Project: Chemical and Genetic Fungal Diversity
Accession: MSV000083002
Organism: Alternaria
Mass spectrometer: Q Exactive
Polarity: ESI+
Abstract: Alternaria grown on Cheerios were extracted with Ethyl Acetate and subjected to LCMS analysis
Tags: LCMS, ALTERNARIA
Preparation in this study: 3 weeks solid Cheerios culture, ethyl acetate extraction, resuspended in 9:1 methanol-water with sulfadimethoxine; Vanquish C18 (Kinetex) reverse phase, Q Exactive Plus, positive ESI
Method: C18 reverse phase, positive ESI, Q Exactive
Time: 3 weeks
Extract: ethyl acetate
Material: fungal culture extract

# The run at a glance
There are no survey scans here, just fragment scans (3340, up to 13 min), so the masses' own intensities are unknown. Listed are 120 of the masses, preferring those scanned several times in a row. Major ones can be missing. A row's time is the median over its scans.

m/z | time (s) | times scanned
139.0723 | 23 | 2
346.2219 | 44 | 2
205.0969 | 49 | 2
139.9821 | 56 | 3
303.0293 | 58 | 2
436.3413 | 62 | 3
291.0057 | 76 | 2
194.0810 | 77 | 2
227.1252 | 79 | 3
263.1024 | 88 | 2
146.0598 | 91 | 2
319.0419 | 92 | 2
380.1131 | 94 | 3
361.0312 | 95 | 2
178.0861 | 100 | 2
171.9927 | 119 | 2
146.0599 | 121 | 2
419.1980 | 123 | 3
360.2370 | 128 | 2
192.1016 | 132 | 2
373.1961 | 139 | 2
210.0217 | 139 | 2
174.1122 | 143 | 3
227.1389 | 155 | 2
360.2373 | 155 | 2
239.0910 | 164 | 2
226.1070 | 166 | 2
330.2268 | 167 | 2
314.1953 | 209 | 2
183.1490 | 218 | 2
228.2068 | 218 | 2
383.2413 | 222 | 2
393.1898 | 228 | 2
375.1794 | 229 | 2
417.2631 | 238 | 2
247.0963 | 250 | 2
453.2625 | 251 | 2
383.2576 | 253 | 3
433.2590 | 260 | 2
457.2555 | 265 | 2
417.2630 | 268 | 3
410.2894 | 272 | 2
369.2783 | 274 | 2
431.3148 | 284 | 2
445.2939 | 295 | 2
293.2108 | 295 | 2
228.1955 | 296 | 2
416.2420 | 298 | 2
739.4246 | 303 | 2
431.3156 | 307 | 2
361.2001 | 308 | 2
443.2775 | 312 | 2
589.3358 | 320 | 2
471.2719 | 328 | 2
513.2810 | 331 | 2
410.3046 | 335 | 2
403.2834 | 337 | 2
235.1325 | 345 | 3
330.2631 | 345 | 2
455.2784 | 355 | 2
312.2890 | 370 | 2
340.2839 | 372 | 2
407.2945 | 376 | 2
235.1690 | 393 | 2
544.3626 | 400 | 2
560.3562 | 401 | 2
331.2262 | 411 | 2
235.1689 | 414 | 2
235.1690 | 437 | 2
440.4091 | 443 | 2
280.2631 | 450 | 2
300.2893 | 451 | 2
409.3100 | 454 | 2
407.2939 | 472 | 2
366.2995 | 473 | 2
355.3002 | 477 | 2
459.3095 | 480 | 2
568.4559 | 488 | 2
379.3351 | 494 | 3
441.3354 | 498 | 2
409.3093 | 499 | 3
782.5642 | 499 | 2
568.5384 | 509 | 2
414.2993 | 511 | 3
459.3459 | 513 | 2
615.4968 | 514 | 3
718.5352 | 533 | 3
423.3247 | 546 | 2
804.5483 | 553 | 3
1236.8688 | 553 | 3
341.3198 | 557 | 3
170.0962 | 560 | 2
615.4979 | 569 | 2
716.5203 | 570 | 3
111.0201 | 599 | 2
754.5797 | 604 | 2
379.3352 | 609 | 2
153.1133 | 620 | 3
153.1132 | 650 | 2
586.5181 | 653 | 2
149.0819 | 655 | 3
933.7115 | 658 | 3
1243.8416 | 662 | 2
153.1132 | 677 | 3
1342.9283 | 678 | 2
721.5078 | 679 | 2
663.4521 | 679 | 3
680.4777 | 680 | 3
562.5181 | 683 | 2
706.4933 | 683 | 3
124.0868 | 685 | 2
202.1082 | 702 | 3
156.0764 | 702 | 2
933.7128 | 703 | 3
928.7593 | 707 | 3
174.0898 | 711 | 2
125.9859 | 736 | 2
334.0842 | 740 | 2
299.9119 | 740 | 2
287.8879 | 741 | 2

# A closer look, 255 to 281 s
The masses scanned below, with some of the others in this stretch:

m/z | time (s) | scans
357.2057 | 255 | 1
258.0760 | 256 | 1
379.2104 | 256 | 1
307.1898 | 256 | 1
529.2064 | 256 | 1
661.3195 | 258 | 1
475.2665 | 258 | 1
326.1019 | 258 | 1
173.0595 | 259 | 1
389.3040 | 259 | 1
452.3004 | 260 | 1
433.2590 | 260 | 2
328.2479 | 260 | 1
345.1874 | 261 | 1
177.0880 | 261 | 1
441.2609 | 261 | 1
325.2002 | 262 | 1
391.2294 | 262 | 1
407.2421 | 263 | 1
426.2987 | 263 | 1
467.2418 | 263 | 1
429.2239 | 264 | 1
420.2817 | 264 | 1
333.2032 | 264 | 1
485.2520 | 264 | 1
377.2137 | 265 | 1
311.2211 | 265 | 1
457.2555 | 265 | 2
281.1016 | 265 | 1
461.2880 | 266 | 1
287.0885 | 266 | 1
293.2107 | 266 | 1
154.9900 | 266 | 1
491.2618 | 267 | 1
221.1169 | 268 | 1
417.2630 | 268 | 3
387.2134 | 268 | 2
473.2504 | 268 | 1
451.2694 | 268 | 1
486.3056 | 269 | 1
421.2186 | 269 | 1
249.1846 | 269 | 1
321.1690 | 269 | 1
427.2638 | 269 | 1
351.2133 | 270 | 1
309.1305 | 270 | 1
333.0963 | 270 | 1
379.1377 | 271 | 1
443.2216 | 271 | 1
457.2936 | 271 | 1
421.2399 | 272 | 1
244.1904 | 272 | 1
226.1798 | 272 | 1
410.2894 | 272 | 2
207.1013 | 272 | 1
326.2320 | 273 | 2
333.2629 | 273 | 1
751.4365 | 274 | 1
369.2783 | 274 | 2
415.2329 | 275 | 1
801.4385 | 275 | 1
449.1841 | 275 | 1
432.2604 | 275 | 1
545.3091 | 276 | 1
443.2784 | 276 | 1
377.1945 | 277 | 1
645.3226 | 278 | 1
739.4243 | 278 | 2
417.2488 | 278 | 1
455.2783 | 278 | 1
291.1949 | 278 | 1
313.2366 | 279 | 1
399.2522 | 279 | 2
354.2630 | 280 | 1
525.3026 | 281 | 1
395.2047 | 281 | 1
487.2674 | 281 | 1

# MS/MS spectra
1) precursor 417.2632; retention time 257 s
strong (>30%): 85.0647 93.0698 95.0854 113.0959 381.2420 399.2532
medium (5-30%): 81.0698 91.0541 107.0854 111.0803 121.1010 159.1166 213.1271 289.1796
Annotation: The ion is C25H37O5+. (p = 1.00).
Fragment ions: 399.2532 C25H35O4+ (loss of H2O); 381.2420 C25H33O3+ (loss of 2 H2O); 289.1796 C18H25O3+; 213.1271 C15H17O+; 159.1166 C12H15+; 113.0959 C7H13O+; 111.0803 C7H11O+; 107.0854 C8H11+; 95.0854 C7H11+; 93.0698 C7H9+; 91.0541 C7H7+; 85.0647 C5H9O+; 81.0698 C6H9+

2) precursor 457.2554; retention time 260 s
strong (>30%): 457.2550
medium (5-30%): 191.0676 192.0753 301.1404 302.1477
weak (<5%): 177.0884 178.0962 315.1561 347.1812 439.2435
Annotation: C25H38NaO6+; most likely C25H38O6 as [M+Na]+. No structure assigned. (p = 0.97).
Fragment ions: 457.2550 C25H38NaO6+ (precursor); 439.2435 C25H36NaO5+ (loss of H2O); 347.1812 C18H28NaO5+; 315.1561 C17H24NaO4+; 302.1477 C16H23NaO4+•; 301.1404 C16H22NaO4+; 191.0676 C9H12NaO3+; 177.0884 C9H14NaO2+

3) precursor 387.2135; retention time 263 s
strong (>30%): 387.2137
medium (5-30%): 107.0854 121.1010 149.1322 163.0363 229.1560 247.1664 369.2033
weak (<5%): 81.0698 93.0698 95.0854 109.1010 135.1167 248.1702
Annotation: C21H32NaO5+; most likely C21H32O5 as [M+Na]+. No structure assigned. (p = 0.96).
Fragment ions: 387.2137 C21H32NaO5+ (precursor); 369.2033 C21H30NaO4+ (loss of H2O); 247.1664 C14H24NaO2+; 229.1560 C14H22NaO+; 163.0363 C7H8NaO3+; 149.1322 C11H17+; 135.1167 C10H15+; 109.1010 C8H13+; 107.0854 C8H11+; 95.0854 C7H11+; 93.0698 C7H9+; 81.0698 C6H9+

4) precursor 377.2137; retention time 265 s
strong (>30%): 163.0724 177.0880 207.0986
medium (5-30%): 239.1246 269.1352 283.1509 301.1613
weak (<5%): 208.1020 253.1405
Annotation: [M+H]+ of C14H28N6O6; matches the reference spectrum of COCN(CO)c1nc(N(COC)COC)nc(N(COC)COC)n1.
Fragment ions: 301.1613 C11H21N6O4+ (loss of C3H8O2); 283.1509 C11H19N6O3+; 207.0986 C8H11N6O+; 177.0880 C7H9N6+; 163.0724 C6H7N6+

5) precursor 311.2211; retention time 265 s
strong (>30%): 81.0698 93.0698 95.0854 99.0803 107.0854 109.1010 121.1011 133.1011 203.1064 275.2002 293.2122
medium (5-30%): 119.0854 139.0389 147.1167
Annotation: The ion is C18H31O4+. (p = 0.99).
Fragment ions: 275.2002 C18H27O2+ (loss of 2 H2O); 147.1167 C11H15+; 139.0389 C7H7O3+; 133.1011 C10H13+; 119.0854 C9H11+; 109.1010 C8H13+; 107.0854 C8H11+; 99.0803 C6H11O+; 95.0854 C7H11+; 93.0698 C7H9+; 81.0698 C6H9+

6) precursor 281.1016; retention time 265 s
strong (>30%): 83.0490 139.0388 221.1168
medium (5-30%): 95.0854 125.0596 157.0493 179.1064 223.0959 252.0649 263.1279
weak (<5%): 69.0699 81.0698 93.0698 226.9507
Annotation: C14H17O6+; most likely C14H16O6 as [M+H]+. No structure assigned. (p = 0.82).
Fragment ions: 223.0959 C12H15O4+ (loss of C2H2O2); 179.1064 C11H15O2+; 157.0493 C7H9O4+; 139.0388 C7H7O3+; 125.0596 C7H9O2+; 95.0854 C7H11+; 93.0698 C7H9+; 83.0490 C5H7O+; 81.0698 C6H9+; 69.0699 C5H9+

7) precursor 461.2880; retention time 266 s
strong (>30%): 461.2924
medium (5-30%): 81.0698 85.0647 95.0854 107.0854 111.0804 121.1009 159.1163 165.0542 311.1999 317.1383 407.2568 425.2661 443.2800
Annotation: Losses from the precursor: 2 H2O to 425.2661, 3 H2O to 407.2568. Fragments with one fitting formula: 159.1163 C12H15+, 111.0804 C7H11O+, 107.0854 C8H11+, 95.0854 C7H11+, 85.0647 C5H9O+, 81.0698 C6H9+. No confident formula. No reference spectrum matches.

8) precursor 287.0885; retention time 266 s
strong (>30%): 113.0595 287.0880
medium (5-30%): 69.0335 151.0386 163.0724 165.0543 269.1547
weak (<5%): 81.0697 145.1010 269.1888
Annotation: C14H16NaO5+; most likely C14H16O5 as [M+Na]+. No structure assigned. (p = 0.75).
Fragment ions: 287.0880 C14H16NaO5+ (precursor); 165.0543 C9H9O3+; 163.0724 C8H12NaO2+; 151.0386 C8H7O3+; 145.1010 C11H13+; 113.0595 C6H9O2+; 81.0697 C6H9+; 69.0335 C4H5O+

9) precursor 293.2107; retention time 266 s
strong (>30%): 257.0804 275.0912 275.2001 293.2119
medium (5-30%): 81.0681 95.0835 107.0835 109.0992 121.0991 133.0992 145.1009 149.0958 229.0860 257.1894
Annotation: The ion is C18H29O3+. A better scan would help confirm this. Some main peaks are unassigned, so the spectrum may be mixed.

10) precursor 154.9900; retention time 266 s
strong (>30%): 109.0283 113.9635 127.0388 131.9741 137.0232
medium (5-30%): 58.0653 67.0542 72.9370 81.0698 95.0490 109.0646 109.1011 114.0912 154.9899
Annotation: Likely iron adduct ion: FeC4H7N2O+. (p = 0.93)

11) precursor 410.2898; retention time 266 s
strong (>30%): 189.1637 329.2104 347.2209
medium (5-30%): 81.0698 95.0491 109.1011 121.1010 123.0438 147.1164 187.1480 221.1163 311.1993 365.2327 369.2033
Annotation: C23H40NO5+; most likely C23H36O5 as [M+NH4]+. No structure assigned. (p = 0.94). Class: Prenol lipids.
Fragment ions: 365.2327 C21H33O5+ (loss of C2H7N); 347.2209 C21H31O4+; 329.2104 C21H29O3+; 311.1993 C21H27O2+; 221.1163 C13H17O3+; 189.1637 C14H21+; 187.1480 C14H19+; 147.1164 C11H15+; 123.0438 C7H7O2+; 109.1011 C8H13+; 95.0491 C6H7O+; 81.0698 C6H9+

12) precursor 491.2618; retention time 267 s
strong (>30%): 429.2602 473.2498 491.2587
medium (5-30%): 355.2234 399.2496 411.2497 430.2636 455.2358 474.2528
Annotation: C25H40NaO8+; most likely C25H40O8 as [M+Na]+. No structure assigned. (p = 0.99).
Fragment ions: 491.2587 C25H40NaO8+ (precursor); 473.2498 C25H38NaO7+ (loss of H2O); 429.2602 C24H38NaO5+ (loss of CH2O3); 411.2497 C24H36NaO4+ (loss of CH4O4); 399.2496 C23H36NaO4+ (loss of C2H4O4); 355.2234 C21H32NaO3+

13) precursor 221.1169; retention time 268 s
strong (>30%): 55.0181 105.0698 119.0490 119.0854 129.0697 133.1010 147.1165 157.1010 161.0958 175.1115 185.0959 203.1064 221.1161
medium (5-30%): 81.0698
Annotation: The ion is C13H17O3+. (p = 1.00).
Fragment ions: 221.1161 C13H17O3+ (precursor); 203.1064 C13H15O2+ (loss of H2O); 185.0959 C13H13O+ (loss of 2 H2O); 175.1115 C12H15O+ (loss of CH2O2); 161.0958 C11H13O+ (loss of C2H4O2); 157.1010 C12H13+ (loss of CH2O2 + H2O); 147.1165 C11H15+ (loss of C2H2O3); 133.1010 C10H13+ (loss of C3H4O3); 129.0697 C10H9+ (loss of C3H8O3); 119.0854 C9H11+; 119.0490 C8H7O+; 105.0698 C8H9+; 81.0698 C6H9+; 55.0181 C3H3O+

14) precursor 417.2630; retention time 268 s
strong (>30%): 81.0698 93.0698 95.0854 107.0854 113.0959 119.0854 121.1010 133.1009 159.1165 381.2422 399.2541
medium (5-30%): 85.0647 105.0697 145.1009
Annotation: The ion is C25H37O5+. (p = 1.00).
Fragment ions: 381.2422 C25H33O3+ (loss of 2 H2O); 159.1165 C12H15+; 145.1009 C11H13+; 133.1009 C10H13+; 119.0854 C9H11+; 113.0959 C7H13O+; 107.0854 C8H11+; 105.0697 C8H9+; 95.0854 C7H11+; 93.0698 C7H9+; 85.0647 C5H9O+; 81.0698 C6H9+

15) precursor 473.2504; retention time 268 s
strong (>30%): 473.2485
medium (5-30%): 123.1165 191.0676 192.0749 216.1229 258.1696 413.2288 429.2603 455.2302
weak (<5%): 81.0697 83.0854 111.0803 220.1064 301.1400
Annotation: Losses from the precursor: CO2 to 429.2603, C2H4O2 to 413.2288. Fragments with one fitting formula: 123.1165 C9H15+, 111.0803 C7H11O+, 83.0854 C6H11+, 81.0697 C6H9+. No confident formula. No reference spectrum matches.

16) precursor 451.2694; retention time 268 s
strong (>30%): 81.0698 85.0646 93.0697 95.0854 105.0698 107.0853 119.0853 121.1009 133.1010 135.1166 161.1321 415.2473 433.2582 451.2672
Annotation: C25H39O7+; most likely C25H38O7 as [M+H]+. No structure assigned. (p = 0.75).
Fragment ions: 451.2672 C25H39O7+ (precursor); 433.2582 C25H37O6+ (loss of H2O); 415.2473 C25H35O5+ (loss of 2 H2O); 161.1321 C12H17+; 135.1166 C10H15+; 133.1010 C10H13+; 119.0853 C9H11+; 107.0853 C8H11+; 105.0698 C8H9+; 95.0854 C7H11+; 93.0697 C7H9+; 85.0646 C5H9O+; 81.0698 C6H9+

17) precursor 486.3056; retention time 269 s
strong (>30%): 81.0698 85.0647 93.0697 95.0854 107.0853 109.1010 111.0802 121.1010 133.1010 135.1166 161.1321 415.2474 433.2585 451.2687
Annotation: Appears at about the same time as scan 12, and together they fit one molecule, C25H40O8, as [M+Na]+ there and [M+NH4]+ here. So this ion is probably C25H44NO8+.
Fragment ions: 451.2687 C25H39O7+ (loss of H2O + NH3); 433.2585 C25H37O6+ (loss of 2 H2O + NH3); 415.2474 C25H35O5+; 161.1321 C12H17+; 135.1166 C10H15+; 133.1010 C10H13+; 111.0802 C7H11O+; 109.1010 C8H13+; 107.0853 C8H11+; 95.0854 C7H11+; 93.0697 C7H9+; 85.0647 C5H9O+; 81.0698 C6H9+

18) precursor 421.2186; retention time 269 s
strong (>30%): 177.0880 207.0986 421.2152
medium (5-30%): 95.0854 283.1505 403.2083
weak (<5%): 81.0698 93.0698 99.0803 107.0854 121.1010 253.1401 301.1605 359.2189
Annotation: Losses from the precursor: H2O to 403.2083. Formula candidates: C21H34NaO7+, score 0.57. Top candidate: [M+Na]+ of C21H34O7. If C21H34NaO7+: assigned product ions: 403.2083 C21H32NaO6+, 359.2189 C20H32NaO4+, 283.1505 C13H24NaO5+, 253.1401 C12H22NaO4+, 207.0986 C10H16NaO3+, 177.0880 C9H14NaO2+, 107.0854 C8H11+, 99.0803 C6H11O+, 95.0854 C7H11+, 93.0698 C7H9+, 81.0698 C6H9+. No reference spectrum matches.

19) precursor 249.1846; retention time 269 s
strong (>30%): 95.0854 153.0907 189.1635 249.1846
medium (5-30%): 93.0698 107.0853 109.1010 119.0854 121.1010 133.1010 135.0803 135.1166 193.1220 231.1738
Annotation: The ion is C16H25O2+. (p = 1.00).
Fragment ions: 249.1846 C16H25O2+ (precursor); 231.1738 C16H23O+ (loss of H2O); 193.1220 C12H17O2+ (loss of C4H8); 189.1635 C14H21+ (loss of C2H4O2); 153.0907 C9H13O2+ (loss of C7H12); 135.1166 C10H15+; 135.0803 C9H11O+; 133.1010 C10H13+; 119.0854 C9H11+; 109.1010 C8H13+; 107.0853 C8H11+; 95.0854 C7H11+; 93.0698 C7H9+

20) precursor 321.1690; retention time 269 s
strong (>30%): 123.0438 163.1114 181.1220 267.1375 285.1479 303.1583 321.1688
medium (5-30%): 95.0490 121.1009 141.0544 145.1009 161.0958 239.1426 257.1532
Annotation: C18H25O5+; most likely C18H24O5 as [M+H]+. No structure assigned. (p = 0.97).
Structure candidates for C18H24O5 [M+H]+, most likely first: CC12CCC3C(CCC4(O)C(O)C(=O)C=CC34O)C1CCC2=O: 0.04; Tricycloalternarene L, CC(CCC(=O)O)C1=CCC2(C)OC3=C(CC12)C(=O)CCC3O: 0.03; Tricycloalternarene a, CC(CCC(=O)O)C1=CCC2(C)OC3=C(CC12)C(=O)C(O)CC3: 0.03; none of these: 0.90
Fragment ions: 321.1688 C18H25O5+ (precursor); 303.1583 C18H23O4+ (loss of H2O); 285.1479 C18H21O3+ (loss of 2 H2O); 267.1375 C18H19O2+ (loss of 3 H2O); 257.1532 C17H21O2+ (loss of CH2O2 + H2O); 239.1426 C17H19O+; 181.1220 C11H17O2+; 163.1114 C11H15O+; 161.0958 C11H13O+; 145.1009 C11H13+; 141.0544 C7H9O3+; 123.0438 C7H7O2+; 95.0490 C6H7O+

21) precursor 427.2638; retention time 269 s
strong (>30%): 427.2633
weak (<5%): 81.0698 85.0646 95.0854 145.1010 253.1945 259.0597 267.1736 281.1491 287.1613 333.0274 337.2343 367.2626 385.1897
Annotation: Fragments with one fitting formula: 145.1010 C11H13+, 95.0854 C7H11+, 85.0646 C5H9O+, 81.0698 C6H9+. No confident formula. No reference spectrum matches.

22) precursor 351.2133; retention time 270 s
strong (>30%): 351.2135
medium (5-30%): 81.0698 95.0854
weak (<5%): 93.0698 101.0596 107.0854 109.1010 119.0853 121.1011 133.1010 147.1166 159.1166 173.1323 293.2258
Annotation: Tentative composition C18H32NaO5+. This ion alone may not settle the call. (p = 0.89).
Fragment ions: 351.2135 C18H32NaO5+ (precursor); 173.1323 C13H17+; 159.1166 C12H15+; 147.1166 C11H15+; 133.1010 C10H13+; 119.0853 C9H11+; 109.1010 C8H13+; 107.0854 C8H11+; 101.0596 C5H9O2+; 95.0854 C7H11+; 93.0698 C7H9+; 81.0698 C6H9+

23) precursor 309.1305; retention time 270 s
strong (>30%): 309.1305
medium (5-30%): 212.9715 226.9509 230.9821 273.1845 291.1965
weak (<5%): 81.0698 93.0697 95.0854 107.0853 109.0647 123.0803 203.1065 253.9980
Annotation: Tentative composition C14H22NaO6+. A better scan would help confirm this. (p = 0.69).
Fragment ions: 309.1305 C14H22NaO6+ (precursor); 203.1065 C13H15O2+; 123.0803 C8H11O+; 109.0647 C7H9O+; 107.0853 C8H11+; 95.0854 C7H11+; 93.0697 C7H9+; 81.0698 C6H9+

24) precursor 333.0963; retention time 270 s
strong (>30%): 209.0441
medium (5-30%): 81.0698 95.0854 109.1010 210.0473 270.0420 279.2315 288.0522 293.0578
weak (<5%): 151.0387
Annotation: C17H17O7+; most likely C17H16O7 as [M+H]+. No structure assigned. (p = 0.98). Class: Benzene and substituted derivatives.
Fragment ions: 209.0441 C10H9O5+; 151.0387 C8H7O3+; 95.0854 C7H11+; 81.0698 C6H9+

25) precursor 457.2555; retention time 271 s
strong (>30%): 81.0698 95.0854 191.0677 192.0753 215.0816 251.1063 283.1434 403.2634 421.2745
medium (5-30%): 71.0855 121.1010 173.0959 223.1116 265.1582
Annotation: Tentative composition C25H38NaO6+. (p = 0.59).
Fragment ions: 251.1063 C17H15O2+; 223.1116 C16H15O+; 191.0677 C9H12NaO3+; 173.0959 C12H13O+; 95.0854 C7H11+; 81.0698 C6H9+; 71.0855 C5H11+

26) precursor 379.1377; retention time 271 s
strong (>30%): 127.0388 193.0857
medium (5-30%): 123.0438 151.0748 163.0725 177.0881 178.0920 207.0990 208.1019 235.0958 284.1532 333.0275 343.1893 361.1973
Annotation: Tentative composition C19H23O8+. (p = 0.63).
Fragment ions: 235.0958 C13H15O4+; 193.0857 C11H13O3+; 151.0748 C9H11O2+; 127.0388 C6H7O3+; 123.0438 C7H7O2+

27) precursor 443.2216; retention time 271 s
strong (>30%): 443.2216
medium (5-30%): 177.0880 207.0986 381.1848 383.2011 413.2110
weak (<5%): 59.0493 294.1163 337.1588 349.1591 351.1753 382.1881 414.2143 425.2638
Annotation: Tentatively COCOCN(COC)c1nc(N(COC)COC)nc(N(COC)COC)n1 or a related isomer (C16H32N6O7, [M+Na]+). (p = 0.51).
Structure candidates for C16H32N6O7 [M+Na]+, most likely first: COCOCN(COC)c1nc(N(COC)COC)nc(N(COC)COC)n1: 0.20; COCN(COC)c1nc(N(COC)COC)nc(N(COC)COCCO)n1 (in silico): 0.04; none of these: 0.76
Fragment ions: 443.2216 C16H32N6NaO7+ (precursor); 413.2110 C15H30N6NaO6+ (loss of CH2O); 383.2011 C14H28N6NaO5+ (loss of C2H4O2); 381.1848 C14H26N6NaO5+ (loss of C2H6O2); 351.1753 C13H24N6NaO4+ (loss of C3H8O3); 337.1588 C12H22N6NaO4+; 294.1163 C10H17N5NaO4+; 59.0493 C3H7O+

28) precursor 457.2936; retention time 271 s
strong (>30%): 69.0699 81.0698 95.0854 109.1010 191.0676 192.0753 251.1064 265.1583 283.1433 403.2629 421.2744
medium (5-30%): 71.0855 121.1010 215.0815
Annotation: Tentative composition C28H41O5+. (p = 0.50).
Fragment ions: 421.2744 C28H37O3+ (loss of 2 H2O); 403.2629 C28H35O2+ (loss of 3 H2O); 265.1583 C19H21O+; 251.1064 C17H15O2+; 109.1010 C8H13+; 95.0854 C7H11+; 81.0698 C6H9+; 71.0855 C5H11+; 69.0699 C5H9+

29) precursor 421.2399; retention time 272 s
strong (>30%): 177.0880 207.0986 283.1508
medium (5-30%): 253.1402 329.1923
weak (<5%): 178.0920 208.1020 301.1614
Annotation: Elutes with scan 27, and together they fit one molecule, C16H32N6O7, as [M+Na]+ there and [M+H]+ here. Likely COCOCN(COC)c1nc(N(COC)COC)nc(N(COC)COC)n1 (C16H32N6O7, [M+H]+). (p = 0.76). Class: Organonitrogen compounds.
Structure candidates for C16H32N6O7 [M+H]+, most likely first: COCOCN(COC)c1nc(N(COC)COC)nc(N(COC)COC)n1: 0.76; none of these: 0.24
Fragment ions: 329.1923 C13H25N6O4+ (loss of C3H8O3); 301.1614 C11H21N6O4+; 207.0986 C8H11N6O+; 177.0880 C7H9N6+

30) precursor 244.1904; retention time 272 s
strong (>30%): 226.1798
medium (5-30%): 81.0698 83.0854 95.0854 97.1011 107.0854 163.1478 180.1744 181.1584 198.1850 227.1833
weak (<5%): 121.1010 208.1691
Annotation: C13H26NO3+; most likely C13H25NO3 as [M+H]+. No structure assigned. (p = 0.99).
Structure candidates for C13H25NO3 [M+H]+, most likely first: 13-amino-13-oxotridecanoic acid, NC(=O)CCCCCCCCCCCC(=O)O (in silico): 0.21; none of these: 0.79
Fragment ions: 226.1798 C13H24NO2+ (loss of H2O); 208.1691 C13H22NO+ (loss of 2 H2O); 198.1850 C12H24NO+ (loss of CH2O2); 181.1584 C12H21O+ (loss of CH5NO2); 180.1744 C12H22N+ (loss of CH2O2 + H2O); 163.1478 C12H19+; 107.0854 C8H11+; 97.1011 C7H13+; 95.0854 C7H11+; 83.0854 C6H11+; 81.0698 C6H9+

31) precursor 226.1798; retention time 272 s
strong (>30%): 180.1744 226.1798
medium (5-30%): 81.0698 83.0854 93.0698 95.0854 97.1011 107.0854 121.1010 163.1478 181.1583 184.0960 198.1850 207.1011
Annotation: Elutes with scan 30, and together they fit one molecule, C13H25NO3, as [M+H]+ there and [M+H-H2O]+ here. So this ion is probably C13H24NO2+.
Fragment ions: 226.1798 C13H24NO2+ (precursor); 198.1850 C12H24NO+ (loss of CO); 181.1583 C12H21O+ (loss of CH3NO); 180.1744 C12H22N+ (loss of CH2O2); 163.1478 C12H19+ (loss of CH5NO2); 107.0854 C8H11+; 97.1011 C7H13+; 95.0854 C7H11+; 93.0698 C7H9+; 83.0854 C6H11+; 81.0698 C6H9+

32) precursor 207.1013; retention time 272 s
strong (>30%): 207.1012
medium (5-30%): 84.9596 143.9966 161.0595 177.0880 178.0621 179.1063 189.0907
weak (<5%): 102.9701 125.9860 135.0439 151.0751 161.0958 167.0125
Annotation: Losses from the precursor: H2O to 189.0907, CO to 179.1063, CH2O2 to 161.0958, C2H6O to 161.0595. No confident formula. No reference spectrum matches.

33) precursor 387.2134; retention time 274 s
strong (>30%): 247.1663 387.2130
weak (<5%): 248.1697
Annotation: C21H32NaO5+; most likely C21H32O5 as [M+Na]+. No structure assigned. (p = 0.98).
Structure candidates for C21H32O5 [M+Na]+, most likely first: Talarolutin B, CC1CC(=O)C2=C(O1)OC1(C)CCC3C(C)(C)C(O)CC(O)C3(C)C1C2: 0.22; Tricycloalternarene 6a, CC(CCC(O)C(C)(C)O)C1=CCC2(C)OC3=C(CC12)C(=O)CCC3O: 0.11; Tricycloalternarene E, CC(CO)CCCC(C)C1=CCC2(C)OC3=C(CC12O)C(=O)C(O)CC3: 0.11; Tricycloalternarene 6b, CC(CCC(O)C(C)(C)O)C1=CCC2(C)OC3=C(CC12)C(=O)C(O)CC3: 0.08; none of these: 0.48
Fragment ions: 387.2130 C21H32NaO5+ (precursor); 247.1663 C14H24NaO2+

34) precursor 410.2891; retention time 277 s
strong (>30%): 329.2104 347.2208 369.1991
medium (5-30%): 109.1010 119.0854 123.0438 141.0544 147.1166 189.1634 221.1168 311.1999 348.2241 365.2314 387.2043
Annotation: C23H40NO5+; most likely C23H36O5 as [M+NH4]+. No structure assigned. (p = 0.94). Class: Prenol lipids.
Fragment ions: 365.2314 C21H33O5+ (loss of C2H7N); 347.2208 C21H31O4+; 329.2104 C21H29O3+; 311.1999 C21H27O2+; 221.1168 C13H17O3+; 189.1634 C14H21+; 147.1166 C11H15+; 141.0544 C7H9O3+; 123.0438 C7H7O2+; 119.0854 C9H11+; 109.1010 C8H13+

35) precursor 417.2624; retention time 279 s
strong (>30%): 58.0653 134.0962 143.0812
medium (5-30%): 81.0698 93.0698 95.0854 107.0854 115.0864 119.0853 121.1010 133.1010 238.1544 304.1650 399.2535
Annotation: The ion is C25H37O5+. A better scan would help confirm this. (p = 0.94).
Fragment ions: 399.2535 C25H35O4+ (loss of H2O); 133.1010 C10H13+; 119.0853 C9H11+; 107.0854 C8H11+; 95.0854 C7H11+; 93.0698 C7H9+; 81.0698 C6H9+

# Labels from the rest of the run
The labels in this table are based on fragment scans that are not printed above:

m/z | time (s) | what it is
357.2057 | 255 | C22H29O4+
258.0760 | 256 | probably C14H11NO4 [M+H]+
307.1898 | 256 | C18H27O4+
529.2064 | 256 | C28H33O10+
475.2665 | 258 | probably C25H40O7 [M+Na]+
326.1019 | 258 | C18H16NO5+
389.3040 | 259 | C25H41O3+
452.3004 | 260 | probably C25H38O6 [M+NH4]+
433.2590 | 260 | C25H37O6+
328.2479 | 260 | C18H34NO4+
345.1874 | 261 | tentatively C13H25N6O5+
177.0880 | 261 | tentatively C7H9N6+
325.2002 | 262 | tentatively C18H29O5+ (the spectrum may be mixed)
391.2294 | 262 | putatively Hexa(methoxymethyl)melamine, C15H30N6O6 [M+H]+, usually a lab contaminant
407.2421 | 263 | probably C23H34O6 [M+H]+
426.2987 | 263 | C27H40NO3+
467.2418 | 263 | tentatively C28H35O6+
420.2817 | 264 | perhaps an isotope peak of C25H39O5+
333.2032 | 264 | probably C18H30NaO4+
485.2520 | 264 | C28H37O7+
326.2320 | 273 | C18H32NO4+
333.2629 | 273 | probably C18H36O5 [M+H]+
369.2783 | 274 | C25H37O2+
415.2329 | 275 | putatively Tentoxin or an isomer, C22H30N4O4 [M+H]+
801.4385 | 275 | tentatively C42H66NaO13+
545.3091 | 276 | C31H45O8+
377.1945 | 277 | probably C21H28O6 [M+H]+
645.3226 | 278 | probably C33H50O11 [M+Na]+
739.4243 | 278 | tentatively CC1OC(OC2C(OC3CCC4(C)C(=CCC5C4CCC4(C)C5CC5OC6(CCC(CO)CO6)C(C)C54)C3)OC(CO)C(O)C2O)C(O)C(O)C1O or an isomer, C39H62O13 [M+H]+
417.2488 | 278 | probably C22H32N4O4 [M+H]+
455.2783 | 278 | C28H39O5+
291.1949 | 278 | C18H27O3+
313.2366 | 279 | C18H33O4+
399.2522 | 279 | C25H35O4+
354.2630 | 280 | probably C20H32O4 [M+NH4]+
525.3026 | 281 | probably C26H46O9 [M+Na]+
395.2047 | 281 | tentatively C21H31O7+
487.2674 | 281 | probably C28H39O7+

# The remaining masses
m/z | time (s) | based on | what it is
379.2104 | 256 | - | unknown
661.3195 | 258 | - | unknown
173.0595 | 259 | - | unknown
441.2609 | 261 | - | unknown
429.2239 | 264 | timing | probably [M+Na]+ of the molecule that gives 407.2421 (C23H34O6)
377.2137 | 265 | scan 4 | putatively COCN(CO)c1nc(N(COC)COC)nc(N(COC)COC)n1, C14H28N6O6 [M+H]+, usually a lab contaminant
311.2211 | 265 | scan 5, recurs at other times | C18H31O4+ (perhaps background, or a peak's tail)
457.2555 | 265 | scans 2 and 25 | probably C25H38O6 [M+Na]+
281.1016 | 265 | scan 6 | probably C14H16O6 [M+H]+
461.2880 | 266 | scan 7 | unknown
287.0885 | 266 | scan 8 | probably C14H16O5 [M+Na]+
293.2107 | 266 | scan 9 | probably C18H29O3+ (the spectrum may be mixed)
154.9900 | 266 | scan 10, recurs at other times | probably an iron adduct ion (perhaps background, or a peak's tail)
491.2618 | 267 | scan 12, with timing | probably [M+Na]+ of the molecule that gives 486.3056 (C25H40O8)
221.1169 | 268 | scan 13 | C13H17O3+
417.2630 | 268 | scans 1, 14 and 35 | C25H37O5+
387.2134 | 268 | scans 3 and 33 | probably C21H32O5 [M+Na]+
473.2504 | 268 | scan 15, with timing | probably [M+Na]+ of the molecule that gives 451.2694 (C25H38O7)
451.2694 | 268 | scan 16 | probably C25H38O7 [M+H]+
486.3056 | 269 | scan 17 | probably C25H40O8 [M+NH4]+
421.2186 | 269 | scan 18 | unknown
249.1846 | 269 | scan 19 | C16H25O2+
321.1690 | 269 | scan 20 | probably C18H24O5 [M+H]+
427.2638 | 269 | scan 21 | unknown
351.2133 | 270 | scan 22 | tentatively C18H32NaO5+
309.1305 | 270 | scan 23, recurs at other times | tentatively C14H22NaO6+ (perhaps background, or a peak's tail)
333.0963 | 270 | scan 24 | probably C17H16O7 [M+H]+
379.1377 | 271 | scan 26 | tentatively C19H23O8+
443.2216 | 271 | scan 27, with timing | probably [M+Na]+ of the molecule that gives 421.2399 (likely COCOCN(COC)c1nc(N(COC)COC)nc(N(COC)COC)n1), usually a lab contaminant
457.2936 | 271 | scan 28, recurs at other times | tentatively C28H41O5+ (perhaps background, or a peak's tail)
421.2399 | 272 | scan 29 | likely COCOCN(COC)c1nc(N(COC)COC)nc(N(COC)COC)n1, C16H32N6O7 [M+H]+, usually a lab contaminant
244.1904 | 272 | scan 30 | probably C13H25NO3 [M+H]+
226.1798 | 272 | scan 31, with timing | probably [M+H-H2O]+ of the molecule that gives 244.1904 (C13H25NO3)
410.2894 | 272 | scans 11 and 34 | probably C23H36O5 [M+NH4]+
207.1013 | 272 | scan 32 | unknown
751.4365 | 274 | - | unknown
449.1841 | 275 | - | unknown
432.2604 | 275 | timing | probably [M+NH4]+ of the molecule that gives 415.2329 (putatively Tentoxin or an isomer)
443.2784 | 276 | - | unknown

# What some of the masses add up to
- At 263 s, 2 masses probably come from one molecule, C23H34O6: 407.2421 [M+H]+ and 429.2239 [M+Na]+.
- At 268 s, 2 masses probably come from one molecule, C25H38O7: 451.2694 [M+H]+ and 473.2504 [M+Na]+.
- At 269 s, 2 masses probably come from one molecule, C25H40O8: 486.3056 [M+NH4]+ and 491.2618 [M+Na]+.
- At 272 s, 2 masses probably come from one molecule, likely COCOCN(COC)c1nc(N(COC)COC)nc(N(COC)COC)n1 (C16H32N6O7), usually a lab contaminant: 421.2399 [M+H]+ and 443.2216 [M+Na]+.
- At 272 s, 2 masses probably come from one molecule, C13H25NO3: 244.1904 [M+H]+ and 226.1798 [M+H-H2O]+.
- At 275 s, 2 masses probably come from one molecule, putatively Tentoxin or an isomer (C22H30N4O4): 415.2329 [M+H]+ and 432.2604 [M+NH4]+.